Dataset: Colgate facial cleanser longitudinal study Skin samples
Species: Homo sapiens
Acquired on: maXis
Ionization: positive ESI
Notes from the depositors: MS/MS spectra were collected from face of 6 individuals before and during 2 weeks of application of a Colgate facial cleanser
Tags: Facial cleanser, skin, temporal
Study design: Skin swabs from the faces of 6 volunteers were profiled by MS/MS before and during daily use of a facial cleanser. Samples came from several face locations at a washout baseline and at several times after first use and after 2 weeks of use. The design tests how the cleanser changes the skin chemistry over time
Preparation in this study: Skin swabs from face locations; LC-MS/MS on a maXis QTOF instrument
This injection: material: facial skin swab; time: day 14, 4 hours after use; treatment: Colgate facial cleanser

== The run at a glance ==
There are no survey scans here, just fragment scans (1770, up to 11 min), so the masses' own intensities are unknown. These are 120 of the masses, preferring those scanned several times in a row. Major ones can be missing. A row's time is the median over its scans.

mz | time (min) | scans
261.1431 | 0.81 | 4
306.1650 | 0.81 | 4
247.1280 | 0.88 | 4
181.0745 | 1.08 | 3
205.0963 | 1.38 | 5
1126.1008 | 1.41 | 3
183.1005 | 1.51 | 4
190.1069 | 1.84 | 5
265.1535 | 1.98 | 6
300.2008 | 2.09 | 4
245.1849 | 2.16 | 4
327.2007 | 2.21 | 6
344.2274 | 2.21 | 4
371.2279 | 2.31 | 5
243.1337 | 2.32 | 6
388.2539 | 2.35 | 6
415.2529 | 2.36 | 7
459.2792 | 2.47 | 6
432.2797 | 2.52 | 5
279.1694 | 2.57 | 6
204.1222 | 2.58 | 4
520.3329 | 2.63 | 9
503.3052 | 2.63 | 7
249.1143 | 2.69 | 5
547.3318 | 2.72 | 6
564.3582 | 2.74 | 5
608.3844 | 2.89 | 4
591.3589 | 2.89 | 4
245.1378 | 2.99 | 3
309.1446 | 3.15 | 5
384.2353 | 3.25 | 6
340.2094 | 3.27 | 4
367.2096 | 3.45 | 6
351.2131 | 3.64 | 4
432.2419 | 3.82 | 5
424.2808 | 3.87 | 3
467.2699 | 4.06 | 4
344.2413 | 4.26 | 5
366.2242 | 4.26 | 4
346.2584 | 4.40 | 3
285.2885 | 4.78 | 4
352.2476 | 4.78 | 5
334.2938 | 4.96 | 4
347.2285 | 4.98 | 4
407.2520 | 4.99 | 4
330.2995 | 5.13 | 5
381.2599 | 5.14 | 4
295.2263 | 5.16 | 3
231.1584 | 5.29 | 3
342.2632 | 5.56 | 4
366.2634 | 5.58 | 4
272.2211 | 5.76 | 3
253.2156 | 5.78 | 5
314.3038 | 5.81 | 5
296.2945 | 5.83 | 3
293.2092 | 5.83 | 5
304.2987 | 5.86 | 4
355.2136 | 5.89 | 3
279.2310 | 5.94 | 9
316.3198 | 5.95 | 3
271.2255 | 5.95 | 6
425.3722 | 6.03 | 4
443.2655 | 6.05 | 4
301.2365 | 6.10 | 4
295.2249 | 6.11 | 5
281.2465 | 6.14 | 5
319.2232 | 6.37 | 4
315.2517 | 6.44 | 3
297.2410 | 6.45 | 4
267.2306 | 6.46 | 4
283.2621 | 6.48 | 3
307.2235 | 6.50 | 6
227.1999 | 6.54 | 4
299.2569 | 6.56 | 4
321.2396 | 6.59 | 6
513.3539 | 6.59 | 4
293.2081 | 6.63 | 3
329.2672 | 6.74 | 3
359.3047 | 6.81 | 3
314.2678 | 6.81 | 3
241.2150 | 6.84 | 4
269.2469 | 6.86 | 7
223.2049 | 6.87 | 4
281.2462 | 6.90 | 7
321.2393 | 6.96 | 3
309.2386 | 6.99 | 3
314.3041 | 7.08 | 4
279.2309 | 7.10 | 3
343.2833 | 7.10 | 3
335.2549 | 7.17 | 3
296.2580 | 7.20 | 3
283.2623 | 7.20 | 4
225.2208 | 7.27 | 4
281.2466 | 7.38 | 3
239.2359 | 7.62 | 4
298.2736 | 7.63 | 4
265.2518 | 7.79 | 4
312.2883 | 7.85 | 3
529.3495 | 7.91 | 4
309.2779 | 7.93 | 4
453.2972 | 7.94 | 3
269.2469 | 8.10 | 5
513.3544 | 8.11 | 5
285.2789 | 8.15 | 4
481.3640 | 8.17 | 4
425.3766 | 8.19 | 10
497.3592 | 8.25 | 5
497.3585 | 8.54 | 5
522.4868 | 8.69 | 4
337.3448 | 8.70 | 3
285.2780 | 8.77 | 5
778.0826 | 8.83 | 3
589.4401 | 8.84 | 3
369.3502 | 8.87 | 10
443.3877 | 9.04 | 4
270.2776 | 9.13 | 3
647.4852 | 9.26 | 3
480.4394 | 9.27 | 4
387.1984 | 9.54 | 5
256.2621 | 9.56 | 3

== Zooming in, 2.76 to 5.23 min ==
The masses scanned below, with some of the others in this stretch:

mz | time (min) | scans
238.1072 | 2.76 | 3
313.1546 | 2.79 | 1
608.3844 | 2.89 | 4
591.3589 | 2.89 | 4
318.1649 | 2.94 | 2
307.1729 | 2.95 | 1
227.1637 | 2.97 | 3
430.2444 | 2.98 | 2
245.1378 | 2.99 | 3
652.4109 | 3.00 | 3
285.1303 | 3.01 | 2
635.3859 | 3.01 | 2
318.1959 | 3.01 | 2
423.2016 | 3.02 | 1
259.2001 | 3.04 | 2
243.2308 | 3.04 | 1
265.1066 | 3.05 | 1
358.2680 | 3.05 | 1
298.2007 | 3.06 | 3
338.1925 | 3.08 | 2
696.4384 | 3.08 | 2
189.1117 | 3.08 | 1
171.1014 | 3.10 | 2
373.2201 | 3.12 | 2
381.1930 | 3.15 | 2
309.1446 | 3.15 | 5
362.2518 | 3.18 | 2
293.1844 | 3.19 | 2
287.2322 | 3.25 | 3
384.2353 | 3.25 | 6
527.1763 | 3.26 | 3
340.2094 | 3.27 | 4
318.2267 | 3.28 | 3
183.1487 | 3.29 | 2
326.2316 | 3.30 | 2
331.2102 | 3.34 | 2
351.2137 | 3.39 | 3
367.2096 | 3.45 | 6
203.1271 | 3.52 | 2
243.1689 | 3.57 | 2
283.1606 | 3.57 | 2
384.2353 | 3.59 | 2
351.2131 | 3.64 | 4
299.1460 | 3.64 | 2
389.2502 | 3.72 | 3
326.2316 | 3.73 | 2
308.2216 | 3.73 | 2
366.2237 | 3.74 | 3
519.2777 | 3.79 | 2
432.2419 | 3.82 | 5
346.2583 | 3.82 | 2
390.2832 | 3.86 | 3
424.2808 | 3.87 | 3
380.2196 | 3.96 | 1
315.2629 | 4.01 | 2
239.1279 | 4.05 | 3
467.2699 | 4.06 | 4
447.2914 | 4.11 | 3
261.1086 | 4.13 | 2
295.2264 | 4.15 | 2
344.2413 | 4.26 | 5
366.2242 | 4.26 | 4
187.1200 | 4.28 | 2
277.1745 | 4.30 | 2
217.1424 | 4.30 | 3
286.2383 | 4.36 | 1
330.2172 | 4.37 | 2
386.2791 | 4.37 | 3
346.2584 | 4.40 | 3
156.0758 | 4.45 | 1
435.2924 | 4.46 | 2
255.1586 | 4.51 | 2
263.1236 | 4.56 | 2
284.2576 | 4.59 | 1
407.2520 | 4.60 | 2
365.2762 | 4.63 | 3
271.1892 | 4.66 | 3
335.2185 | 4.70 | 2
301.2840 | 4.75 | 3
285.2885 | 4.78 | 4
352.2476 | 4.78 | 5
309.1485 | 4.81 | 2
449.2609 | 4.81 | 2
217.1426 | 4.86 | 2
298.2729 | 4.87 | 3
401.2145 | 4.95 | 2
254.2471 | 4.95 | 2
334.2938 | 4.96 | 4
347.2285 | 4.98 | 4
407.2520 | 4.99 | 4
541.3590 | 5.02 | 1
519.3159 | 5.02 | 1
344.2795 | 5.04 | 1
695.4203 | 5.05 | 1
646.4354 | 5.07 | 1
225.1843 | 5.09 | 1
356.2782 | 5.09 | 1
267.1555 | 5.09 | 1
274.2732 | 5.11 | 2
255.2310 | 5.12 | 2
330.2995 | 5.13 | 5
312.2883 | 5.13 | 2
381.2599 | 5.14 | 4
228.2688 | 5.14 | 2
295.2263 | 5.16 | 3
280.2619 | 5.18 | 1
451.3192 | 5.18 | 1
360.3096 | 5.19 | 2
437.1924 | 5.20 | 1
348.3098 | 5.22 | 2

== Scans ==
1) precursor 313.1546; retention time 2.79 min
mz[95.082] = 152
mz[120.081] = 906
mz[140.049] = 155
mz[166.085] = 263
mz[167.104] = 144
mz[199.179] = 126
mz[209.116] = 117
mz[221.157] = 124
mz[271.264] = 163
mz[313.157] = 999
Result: C18H21N2O3+; most likely C18H20N2O3 as [M+H]+. No structure assigned. Confidence 0.98. Class: Carboxylic acids and derivatives.
Peak formulas, by exact mass: 313.157 precursor; 209.116 C12H17O3+; 166.085 C9H12NO2+; 140.049 C10H6N+; 120.081 C8H10N+
Possible structures for C18H20N2O3 [M+H]+ (probability): Phe-Phe, NC(Cc1ccccc1)C(=O)NC(Cc1ccccc1)C(=O)O 34%; Cc1ccc(NC(=O)NC(Cc2ccccc2)C(=O)O)cc1C 7%; 3-phenyl-2-(2-phenylethylcarbamoylamino)propanoic acid, O=C(NCCc1ccccc1)NC(Cc1ccccc1)C(=O)O 3%; not listed 56%

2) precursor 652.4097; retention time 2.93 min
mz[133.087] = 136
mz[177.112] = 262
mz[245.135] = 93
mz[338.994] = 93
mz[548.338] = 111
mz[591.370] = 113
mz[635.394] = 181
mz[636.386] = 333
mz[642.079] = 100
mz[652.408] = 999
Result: Ion formula probably C28H62NO15+. A better scan would help confirm this.

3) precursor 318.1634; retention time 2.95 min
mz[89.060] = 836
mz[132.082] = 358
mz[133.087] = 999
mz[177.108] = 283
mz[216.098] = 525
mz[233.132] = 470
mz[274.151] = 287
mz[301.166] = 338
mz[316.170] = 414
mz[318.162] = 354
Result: By mass alone: 89.060 C4H9O2+. Possible markers: 89.060 (polyethylene glycol unit).

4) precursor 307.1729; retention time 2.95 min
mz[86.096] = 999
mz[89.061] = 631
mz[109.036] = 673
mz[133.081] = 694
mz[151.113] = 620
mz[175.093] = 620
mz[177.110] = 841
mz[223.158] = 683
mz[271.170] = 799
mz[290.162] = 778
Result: By mass alone: 151.113 C10H15O+, 86.096 C5H12N+. Possible markers: 86.096 (leucine or isoleucine immonium).

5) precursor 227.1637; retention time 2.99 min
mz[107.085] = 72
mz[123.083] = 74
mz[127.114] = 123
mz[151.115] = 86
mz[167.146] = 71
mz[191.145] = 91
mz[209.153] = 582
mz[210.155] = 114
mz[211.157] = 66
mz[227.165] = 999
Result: C13H23O3+; most likely C13H22O3 as [M+H]+. No structure assigned. Confidence 0.83.
Peak formulas, by exact mass: 227.165 precursor; 209.153 C13H21O2+ (H2O lost); 107.085 C8H11+

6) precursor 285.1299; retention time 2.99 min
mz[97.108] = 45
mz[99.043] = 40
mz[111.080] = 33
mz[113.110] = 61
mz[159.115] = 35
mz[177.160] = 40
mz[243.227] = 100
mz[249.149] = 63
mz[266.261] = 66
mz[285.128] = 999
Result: Ion formula probably C12H22NaO6+. This ion alone may not settle the call.

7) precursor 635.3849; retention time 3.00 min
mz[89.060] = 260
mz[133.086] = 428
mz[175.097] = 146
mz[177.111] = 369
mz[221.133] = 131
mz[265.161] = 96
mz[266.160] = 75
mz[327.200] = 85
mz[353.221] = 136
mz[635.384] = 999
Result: Tentatively HO-PEG14-OH, OCCOCCOCCOCCOCCOCCOCCOCCOCCOCCOCCOCCOCCOCCO (C28H58O15, [M+H]+). Confidence 0.62. Class: Organooxygen compounds.
Peak formulas, by exact mass: 635.384 precursor; 327.200 C14H31O8+; 221.133 C17H17+; 177.111 C8H17O4+; 175.097 C8H15O4+; 133.086 C6H13O3+; 89.060 C4H9O2+
Possible structures for C28H58O15 [M+H]+ (probability): HO-PEG14-OH, OCCOCCOCCOCCOCCOCCOCCOCCOCCOCCOCCOCCOCCOCCO 62%; not listed 38%

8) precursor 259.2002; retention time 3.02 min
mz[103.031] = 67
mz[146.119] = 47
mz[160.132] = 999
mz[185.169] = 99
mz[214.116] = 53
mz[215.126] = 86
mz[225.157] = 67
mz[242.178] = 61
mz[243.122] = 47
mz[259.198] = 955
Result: Tentative formulas, best first: C13H27N2O3+, score 0.09.

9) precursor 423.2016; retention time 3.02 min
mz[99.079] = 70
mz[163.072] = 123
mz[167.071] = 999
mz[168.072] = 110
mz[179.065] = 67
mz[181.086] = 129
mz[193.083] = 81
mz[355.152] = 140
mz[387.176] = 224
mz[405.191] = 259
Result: C22H31O8+; most likely C22H30O8 as [M+H]+. No structure assigned. A better scan would help confirm this. Confidence 0.77.
Peak formulas, by exact mass: 405.191 C22H29O7+ (H2O lost); 355.152 C21H23O5+; 181.086 C10H13O3+; 167.071 C9H11O3+; 99.079 C6H11O+
Possible structures for C22H30O8 [M+H]+ (probability): 5,5'-Dimethoxysecoisolariciresinol, COc1cc(CC(CO)C(CO)Cc2cc(OC)c(O)c(OC)c2)cc(OC)c1O 26%; 1,4-bis(3,4,5-trimethoxyphenyl)butane-1,4-diol, COc1cc(C(O)CCC(O)c2cc(OC)c(OC)c(OC)c2)cc(OC)c1OC 6%; not listed 68%

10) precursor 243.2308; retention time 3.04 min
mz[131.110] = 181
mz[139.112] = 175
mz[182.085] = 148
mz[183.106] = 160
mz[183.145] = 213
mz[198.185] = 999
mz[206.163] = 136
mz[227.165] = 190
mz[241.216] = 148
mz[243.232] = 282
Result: Ion formula probably C15H31O2+. Much of the strong signal is not assigned to this ion.

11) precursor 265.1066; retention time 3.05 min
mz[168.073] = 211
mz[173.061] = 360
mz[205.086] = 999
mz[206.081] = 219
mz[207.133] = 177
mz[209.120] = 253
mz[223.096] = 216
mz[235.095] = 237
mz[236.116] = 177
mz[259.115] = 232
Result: Ion formula probably C14H17O5+. Confidence 0.86.
Peak formulas, by exact mass: 235.095 C13H15O4+ (CH2O lost); 223.096 C12H15O4+ (C2H2O lost); 205.086 C12H13O3+ (C2H4O2 lost); 173.061 C11H9O2+ (C3H8O3 lost)
Possible structures for C14H16O5 [M+H]+ (probability): COC(=O)C1CC(=O)c2c(cc(OC)cc2OC)C1 13%; Arundinone A, COc1ccc(COC(C)=O)c2c1C(=O)OC(C)C2 3%; not listed 84%

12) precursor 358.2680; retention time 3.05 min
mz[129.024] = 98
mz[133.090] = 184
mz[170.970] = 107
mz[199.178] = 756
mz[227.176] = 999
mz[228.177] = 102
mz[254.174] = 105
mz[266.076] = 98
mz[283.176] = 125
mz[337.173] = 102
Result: Ion formula probably C18H36N3O4+. A better scan would help confirm this.

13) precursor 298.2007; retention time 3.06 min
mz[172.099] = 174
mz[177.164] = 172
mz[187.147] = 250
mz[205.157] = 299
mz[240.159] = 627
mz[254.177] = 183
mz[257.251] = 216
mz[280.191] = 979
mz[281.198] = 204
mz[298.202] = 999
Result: Composition C16H28NO4+; not identified further. Confidence 0.98.
Peak formulas, by exact mass: 280.191 C16H26NO3+ (H2O lost); 240.159 C13H22NO3+ (C3H6O lost); 205.157 C14H21O+ (C2H7NO3 lost); 187.147 C14H19+; 177.164 C13H21+
Possible structures for C16H27NO4 [M+H]+ (probability): penicillenol A2, CCCCCCC(C)C(O)=C1C(=O)C(C(C)O)N(C)C1=O 18%; not listed 82%

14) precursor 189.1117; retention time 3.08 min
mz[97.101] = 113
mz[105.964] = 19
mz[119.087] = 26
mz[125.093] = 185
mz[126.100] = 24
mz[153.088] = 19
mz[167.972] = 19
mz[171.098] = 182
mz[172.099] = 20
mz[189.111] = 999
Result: Composition C9H17O4+; not identified further. A better scan would help confirm this.

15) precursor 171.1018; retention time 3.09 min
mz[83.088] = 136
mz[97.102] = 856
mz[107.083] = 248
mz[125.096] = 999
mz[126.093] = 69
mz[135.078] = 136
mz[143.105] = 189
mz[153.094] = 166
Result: C9H15O3+; most likely C9H14O3 as [M+H]+. No structure assigned. A better scan would help confirm this. Confidence 0.75.
Peak formulas, by exact mass: 125.096 C8H13O+ (CH2O2 lost); 97.102 C7H13+ (C2H2O3 lost)

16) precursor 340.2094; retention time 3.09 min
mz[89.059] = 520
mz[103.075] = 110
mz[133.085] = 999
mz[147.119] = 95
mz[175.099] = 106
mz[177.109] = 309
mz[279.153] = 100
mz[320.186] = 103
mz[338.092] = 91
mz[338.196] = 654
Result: Ion formula probably C18H30NO5+. A better scan would help confirm this. Confidence 0.78.
Peak formulas, by exact mass: 103.075 C5H11O2+

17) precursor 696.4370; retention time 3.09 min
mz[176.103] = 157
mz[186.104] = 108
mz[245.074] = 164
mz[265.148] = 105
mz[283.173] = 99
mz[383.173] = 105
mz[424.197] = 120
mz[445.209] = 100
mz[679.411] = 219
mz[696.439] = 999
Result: Composition C30H66NO16+; not identified further. A better scan would help confirm this.

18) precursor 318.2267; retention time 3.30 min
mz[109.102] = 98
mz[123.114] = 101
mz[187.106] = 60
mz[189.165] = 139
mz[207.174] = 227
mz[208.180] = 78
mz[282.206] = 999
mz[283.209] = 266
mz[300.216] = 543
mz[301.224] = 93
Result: C16H32NO5+; most likely C16H31NO5 as [M+H]+. No structure assigned. Confidence 0.94. Class: Carboxylic acids and derivatives.
Peak formulas, by exact mass: 300.216 C16H30NO4+ (H2O lost); 282.206 C16H28NO3+ (2 H2O lost); 207.174 C14H23O+; 189.165 C14H21+; 109.102 C8H13+

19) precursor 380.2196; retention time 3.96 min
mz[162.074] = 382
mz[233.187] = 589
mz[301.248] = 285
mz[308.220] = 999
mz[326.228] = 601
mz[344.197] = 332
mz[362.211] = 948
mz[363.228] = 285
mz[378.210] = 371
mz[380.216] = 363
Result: Mass differences fit H2O to 362.211, 2 H2O to 344.197.

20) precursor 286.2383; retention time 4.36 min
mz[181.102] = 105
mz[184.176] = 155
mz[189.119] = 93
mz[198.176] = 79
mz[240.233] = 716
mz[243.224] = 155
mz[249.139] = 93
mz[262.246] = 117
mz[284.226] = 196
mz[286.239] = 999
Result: Mass differences fit CH2O2 to 240.233. Tentative formulas, best first: C16H32NO3+, score 0.65. The first would be C16H31NO3 as [M+H]+.

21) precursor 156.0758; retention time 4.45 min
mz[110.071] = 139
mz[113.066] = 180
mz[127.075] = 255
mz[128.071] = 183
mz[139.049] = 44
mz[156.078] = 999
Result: Mass differences fit NH3 to 139.049, CH2O2 to 110.071.

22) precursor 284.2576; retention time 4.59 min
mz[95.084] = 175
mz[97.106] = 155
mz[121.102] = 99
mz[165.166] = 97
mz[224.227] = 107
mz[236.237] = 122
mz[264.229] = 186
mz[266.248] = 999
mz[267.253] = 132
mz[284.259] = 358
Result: Composition C17H34NO2+; not identified further. Confidence 0.98.
Peak formulas, by exact mass: 284.259 precursor; 266.248 C17H32NO+ (H2O lost); 236.237 C16H30N+ (CH4O2 lost); 121.102 C9H13+; 95.084 C7H11+

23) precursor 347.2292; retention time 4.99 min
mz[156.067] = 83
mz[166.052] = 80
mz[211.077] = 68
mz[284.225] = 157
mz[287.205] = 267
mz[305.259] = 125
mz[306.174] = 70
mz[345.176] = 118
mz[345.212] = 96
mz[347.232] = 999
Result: Ion formula probably C20H31N2O3+. A better scan would help confirm this.

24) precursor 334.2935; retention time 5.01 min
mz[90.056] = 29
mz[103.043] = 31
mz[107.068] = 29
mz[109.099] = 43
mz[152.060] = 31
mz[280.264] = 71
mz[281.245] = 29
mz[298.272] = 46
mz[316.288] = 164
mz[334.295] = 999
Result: Ion formula probably C18H40NO4+. A better scan would help confirm this.

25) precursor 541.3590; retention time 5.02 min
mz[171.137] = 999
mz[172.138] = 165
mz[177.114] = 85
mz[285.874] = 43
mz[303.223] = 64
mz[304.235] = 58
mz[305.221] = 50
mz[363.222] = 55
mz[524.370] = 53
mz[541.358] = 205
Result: Ion formula probably C26H53O11+. Confidence 0.56.
Peak formulas, by exact mass: 541.358 precursor; 171.137 C10H19O2+
Possible structures for C26H52O11 [M+H]+ (probability): CCCCCCCC(=O)OCCOCCOCCOCCOCCOCCOCCOCCOCCO 14%; CCCCC(CC)C(=O)OCCOCCOCCOCCOCCOCCOCCOCCOCCO 10%; not listed 76%

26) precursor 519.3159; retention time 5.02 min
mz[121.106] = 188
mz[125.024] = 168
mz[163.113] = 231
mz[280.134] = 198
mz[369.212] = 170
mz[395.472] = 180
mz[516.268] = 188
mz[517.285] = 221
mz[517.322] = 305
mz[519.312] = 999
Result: Ion formula probably C24H48NaO10+. This ion alone may not settle the call. Much of the strong signal is not assigned to this ion.

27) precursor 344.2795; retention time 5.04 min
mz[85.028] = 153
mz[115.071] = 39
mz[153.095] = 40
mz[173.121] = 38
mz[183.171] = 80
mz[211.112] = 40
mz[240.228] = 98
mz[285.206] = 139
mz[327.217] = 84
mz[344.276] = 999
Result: Mass differences fit C3H9N to 285.206. By mass alone: 85.028 C4H5O2+.

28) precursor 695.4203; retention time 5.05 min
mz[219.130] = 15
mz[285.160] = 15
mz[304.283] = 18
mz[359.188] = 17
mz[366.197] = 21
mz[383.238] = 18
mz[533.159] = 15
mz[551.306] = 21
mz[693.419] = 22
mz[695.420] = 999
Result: Composition C32H64NaO14+; not identified further. This ion alone may not settle the call.

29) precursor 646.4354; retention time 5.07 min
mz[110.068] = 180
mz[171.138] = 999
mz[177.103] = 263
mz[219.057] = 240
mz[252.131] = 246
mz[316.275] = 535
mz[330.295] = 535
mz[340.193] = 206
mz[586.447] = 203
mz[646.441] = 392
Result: Composition C30H64NO13+; not identified further. Confidence 0.96. Class: Fatty Acyls. A better scan would help confirm this.
Peak formulas, by exact mass: 646.441 precursor; 340.193 C21H26NO3+; 171.138 C10H19O2+

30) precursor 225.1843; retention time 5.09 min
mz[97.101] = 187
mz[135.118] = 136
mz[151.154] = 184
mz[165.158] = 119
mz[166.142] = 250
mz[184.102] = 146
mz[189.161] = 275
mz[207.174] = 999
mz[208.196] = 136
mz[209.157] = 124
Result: C14H25O2+; most likely C14H24O2 as [M+H]+. No structure assigned.

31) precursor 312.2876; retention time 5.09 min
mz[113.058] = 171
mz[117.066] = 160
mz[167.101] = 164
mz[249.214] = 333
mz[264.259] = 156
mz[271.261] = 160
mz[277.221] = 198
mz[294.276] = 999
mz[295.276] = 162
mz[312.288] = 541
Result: Ion formula probably C19H38NO2+.

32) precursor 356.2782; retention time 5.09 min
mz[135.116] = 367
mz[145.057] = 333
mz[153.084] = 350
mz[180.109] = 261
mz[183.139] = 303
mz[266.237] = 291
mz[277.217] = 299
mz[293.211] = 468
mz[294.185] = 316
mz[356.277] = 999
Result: Ion formula probably C20H38NO4+. Much of the strong signal is not assigned to this ion.

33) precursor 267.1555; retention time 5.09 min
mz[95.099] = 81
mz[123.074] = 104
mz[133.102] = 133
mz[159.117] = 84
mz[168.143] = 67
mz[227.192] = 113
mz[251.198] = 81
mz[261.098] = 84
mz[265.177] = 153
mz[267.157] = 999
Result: Ion formula probably C13H24NaO4+. A better scan would help confirm this.

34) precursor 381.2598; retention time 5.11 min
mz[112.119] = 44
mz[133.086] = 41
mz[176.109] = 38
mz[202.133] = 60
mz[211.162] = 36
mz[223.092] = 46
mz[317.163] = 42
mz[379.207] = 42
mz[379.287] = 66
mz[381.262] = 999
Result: Ion formula probably C22H37O5+. A better scan would help confirm this.

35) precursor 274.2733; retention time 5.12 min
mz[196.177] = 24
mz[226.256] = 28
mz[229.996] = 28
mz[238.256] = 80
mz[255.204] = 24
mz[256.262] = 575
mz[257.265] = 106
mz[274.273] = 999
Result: C16H36NO2+; most likely C16H35NO2 as [M+H]+. No structure assigned. A better scan would help confirm this. Confidence 0.72.
Peak formulas, by exact mass: 274.273 precursor; 256.262 C16H34NO+ (H2O lost)

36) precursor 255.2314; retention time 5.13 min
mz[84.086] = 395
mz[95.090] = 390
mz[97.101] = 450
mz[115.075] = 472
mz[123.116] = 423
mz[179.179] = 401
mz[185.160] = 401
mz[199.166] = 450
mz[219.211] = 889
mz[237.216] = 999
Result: C16H31O2+; most likely C16H30O2 as [M+H]+. No structure assigned. Much of the strong signal is not assigned to this ion.

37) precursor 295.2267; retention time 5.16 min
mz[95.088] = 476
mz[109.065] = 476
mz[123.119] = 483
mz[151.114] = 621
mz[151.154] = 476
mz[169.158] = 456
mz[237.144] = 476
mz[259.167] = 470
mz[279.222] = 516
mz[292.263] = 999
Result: Ion formula probably C18H31O3+.

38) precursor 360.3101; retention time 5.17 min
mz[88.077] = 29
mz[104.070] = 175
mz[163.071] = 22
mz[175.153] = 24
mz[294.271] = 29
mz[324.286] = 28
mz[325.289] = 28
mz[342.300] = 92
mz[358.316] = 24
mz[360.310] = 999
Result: Ion formula probably C20H42NO4+. Confidence 0.78.
Peak formulas, by exact mass: 360.310 precursor; 342.300 C20H40NO3+ (H2O lost); 104.070 C4H10NO2+

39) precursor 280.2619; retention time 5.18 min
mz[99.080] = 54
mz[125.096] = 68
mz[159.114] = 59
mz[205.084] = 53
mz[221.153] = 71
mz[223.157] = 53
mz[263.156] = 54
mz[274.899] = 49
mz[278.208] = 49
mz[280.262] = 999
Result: Ion formula probably C18H34NO+. A better scan would help confirm this.

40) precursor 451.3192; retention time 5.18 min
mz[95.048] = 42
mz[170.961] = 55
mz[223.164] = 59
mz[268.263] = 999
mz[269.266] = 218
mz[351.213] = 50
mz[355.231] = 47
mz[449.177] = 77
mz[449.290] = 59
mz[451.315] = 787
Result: C22H47N2O5S+; most likely C22H46N2O5S as [M+H]+. No structure assigned. A better scan would help confirm this. Confidence 0.70.
Peak formulas, by exact mass: 451.315 precursor; 355.231 C20H35O3S+; 268.263 C17H34NO+; 223.164 C9H23N2O4+; 95.048 C6H7O+
Possible structures for C22H46N2O5S [M+H]+ (probability): CCCCCCCCCCCCCC(=O)NCCC[N+](C)(C)CC(O)CS(=O)(=O)[O-] 24%; not listed 76%

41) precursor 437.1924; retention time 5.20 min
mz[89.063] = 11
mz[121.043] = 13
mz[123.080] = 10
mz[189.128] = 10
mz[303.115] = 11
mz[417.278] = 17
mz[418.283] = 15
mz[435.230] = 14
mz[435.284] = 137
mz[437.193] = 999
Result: Ion formula probably C24H30NaO6+. A better scan would help confirm this.

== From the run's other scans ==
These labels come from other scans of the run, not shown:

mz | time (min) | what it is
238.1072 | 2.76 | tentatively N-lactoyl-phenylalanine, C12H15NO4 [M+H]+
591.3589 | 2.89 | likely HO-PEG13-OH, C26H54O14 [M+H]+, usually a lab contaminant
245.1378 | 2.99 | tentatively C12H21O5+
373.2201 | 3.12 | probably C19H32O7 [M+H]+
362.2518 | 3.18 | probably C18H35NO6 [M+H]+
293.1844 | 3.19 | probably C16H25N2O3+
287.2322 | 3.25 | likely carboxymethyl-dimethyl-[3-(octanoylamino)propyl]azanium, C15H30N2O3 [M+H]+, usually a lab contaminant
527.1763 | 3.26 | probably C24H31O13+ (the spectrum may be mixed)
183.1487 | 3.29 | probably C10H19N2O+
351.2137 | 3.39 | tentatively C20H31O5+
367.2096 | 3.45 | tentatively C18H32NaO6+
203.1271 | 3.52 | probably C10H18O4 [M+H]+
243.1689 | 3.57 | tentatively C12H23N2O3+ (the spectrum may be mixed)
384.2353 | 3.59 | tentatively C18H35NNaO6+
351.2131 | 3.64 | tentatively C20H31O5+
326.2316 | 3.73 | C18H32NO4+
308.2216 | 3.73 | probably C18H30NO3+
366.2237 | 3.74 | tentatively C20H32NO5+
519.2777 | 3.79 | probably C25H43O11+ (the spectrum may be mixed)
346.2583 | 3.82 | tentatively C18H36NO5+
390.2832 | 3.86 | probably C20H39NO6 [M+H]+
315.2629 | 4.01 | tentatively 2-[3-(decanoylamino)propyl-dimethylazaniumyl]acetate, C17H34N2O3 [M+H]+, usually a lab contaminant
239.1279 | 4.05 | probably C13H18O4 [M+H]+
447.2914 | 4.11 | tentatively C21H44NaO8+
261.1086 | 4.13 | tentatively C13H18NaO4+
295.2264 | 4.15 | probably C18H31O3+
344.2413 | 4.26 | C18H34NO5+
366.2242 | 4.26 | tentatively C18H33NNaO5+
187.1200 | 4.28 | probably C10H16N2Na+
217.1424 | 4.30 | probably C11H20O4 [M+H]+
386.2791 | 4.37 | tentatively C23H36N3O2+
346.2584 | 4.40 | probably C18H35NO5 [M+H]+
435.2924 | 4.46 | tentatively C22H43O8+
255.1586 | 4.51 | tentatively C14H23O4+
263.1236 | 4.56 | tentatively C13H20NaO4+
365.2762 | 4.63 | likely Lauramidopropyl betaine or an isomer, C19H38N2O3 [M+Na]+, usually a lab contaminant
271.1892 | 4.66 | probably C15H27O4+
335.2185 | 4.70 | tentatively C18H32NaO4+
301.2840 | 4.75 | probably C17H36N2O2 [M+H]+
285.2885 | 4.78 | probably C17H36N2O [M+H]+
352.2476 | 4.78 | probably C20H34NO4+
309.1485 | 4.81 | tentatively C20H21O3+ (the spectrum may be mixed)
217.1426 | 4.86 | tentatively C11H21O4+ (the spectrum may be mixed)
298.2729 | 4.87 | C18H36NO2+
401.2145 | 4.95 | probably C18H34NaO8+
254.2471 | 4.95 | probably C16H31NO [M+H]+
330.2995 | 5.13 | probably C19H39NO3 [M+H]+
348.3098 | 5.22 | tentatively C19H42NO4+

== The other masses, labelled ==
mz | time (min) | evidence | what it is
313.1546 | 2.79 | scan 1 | probably C18H20N2O3 [M+H]+
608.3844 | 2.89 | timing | probably [M+NH4]+ of the molecule that gives 591.3589 (likely HO-PEG13-OH), usually a lab contaminant
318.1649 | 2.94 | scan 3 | no label
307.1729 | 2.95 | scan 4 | no label
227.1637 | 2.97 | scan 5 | probably C13H22O3 [M+H]+
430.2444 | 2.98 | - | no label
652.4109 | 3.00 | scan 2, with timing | probably [M+NH4]+ of the molecule that gives 635.3859 (tentatively HO-PEG14-OH), usually a lab contaminant
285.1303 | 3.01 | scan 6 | tentatively C12H22NaO6+
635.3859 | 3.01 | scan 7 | tentatively HO-PEG14-OH, C28H58O15 [M+H]+, usually a lab contaminant
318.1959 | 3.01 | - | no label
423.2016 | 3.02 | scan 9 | probably C22H30O8 [M+H]+
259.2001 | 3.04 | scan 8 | no label
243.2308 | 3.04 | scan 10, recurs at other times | tentatively C15H31O2+ (the spectrum may be mixed) (perhaps background, or a peak's tail)
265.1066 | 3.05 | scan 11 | tentatively C14H17O5+
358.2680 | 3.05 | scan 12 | tentatively C18H36N3O4+
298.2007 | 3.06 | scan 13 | C16H28NO4+
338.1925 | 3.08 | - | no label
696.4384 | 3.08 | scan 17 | probably C30H66NO16+, in a PEG-type series, so probably a contaminant
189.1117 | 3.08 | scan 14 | probably C9H17O4+
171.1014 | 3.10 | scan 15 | probably C9H14O3 [M+H]+
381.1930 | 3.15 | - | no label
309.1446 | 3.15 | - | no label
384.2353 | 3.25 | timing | probably [M+Na]+ of the molecule that gives 362.2518 (C18H35NO6)
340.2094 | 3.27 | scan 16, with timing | tentatively C18H30NO5+, though it may just be [M+Na]+ of the molecule that gives 318.2267 (C16H31NO5)
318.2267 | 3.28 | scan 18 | probably C16H31NO5 [M+H]+
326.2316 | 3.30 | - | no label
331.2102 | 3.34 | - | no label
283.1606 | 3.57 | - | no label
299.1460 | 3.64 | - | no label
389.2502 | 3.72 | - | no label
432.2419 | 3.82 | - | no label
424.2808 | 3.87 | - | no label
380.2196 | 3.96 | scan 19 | no label
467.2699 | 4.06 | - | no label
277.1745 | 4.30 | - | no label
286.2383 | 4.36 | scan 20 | no label
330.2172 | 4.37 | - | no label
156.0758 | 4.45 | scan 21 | no label
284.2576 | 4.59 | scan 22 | C17H34NO2+
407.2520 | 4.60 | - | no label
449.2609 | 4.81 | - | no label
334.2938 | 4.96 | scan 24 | tentatively C18H40NO4+
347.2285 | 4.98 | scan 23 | tentatively C20H31N2O3+
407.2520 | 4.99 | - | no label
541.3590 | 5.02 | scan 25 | tentatively C26H53O11+
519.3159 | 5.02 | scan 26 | tentatively C24H48NaO10+ (the spectrum may be mixed)
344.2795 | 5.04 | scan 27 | no label
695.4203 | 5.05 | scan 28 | probably C32H64NaO14+
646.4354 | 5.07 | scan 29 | probably C30H64NO13+
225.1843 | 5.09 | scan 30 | probably C14H24O2 [M+H]+
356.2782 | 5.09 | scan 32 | tentatively C20H38NO4+ (the spectrum may be mixed)
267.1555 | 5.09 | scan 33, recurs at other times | tentatively C13H24NaO4+ (perhaps background, or a peak's tail)
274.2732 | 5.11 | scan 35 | probably C16H35NO2 [M+H]+
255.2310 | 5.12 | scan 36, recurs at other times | probably C16H30O2 [M+H]+ (the spectrum may be mixed) (perhaps background, or a peak's tail)
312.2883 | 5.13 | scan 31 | tentatively C19H38NO2+
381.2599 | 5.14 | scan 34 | tentatively C22H37O5+
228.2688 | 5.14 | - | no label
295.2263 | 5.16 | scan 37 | tentatively C18H31O3+
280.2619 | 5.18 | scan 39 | tentatively C18H34NO+
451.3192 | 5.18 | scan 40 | probably C22H46N2O5S [M+H]+
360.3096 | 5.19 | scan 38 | tentatively C20H42NO4+
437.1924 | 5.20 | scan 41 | tentatively C24H30NaO6+

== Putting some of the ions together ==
- At 2.89 min, 2 masses probably come from one molecule, likely HO-PEG13-OH (C26H54O14), usually a lab contaminant: 591.3589 [M+H]+ and 608.3844 [M+NH4]+.
- At 3.01 min, 2 masses probably come from one molecule, tentatively HO-PEG14-OH (C28H58O15), usually a lab contaminant: 635.3859 [M+H]+ and 652.4109 [M+NH4]+.
- At 3.18 min, 2 masses probably come from one molecule, C18H35NO6: 362.2518 [M+H]+ and 384.2353 [M+Na]+.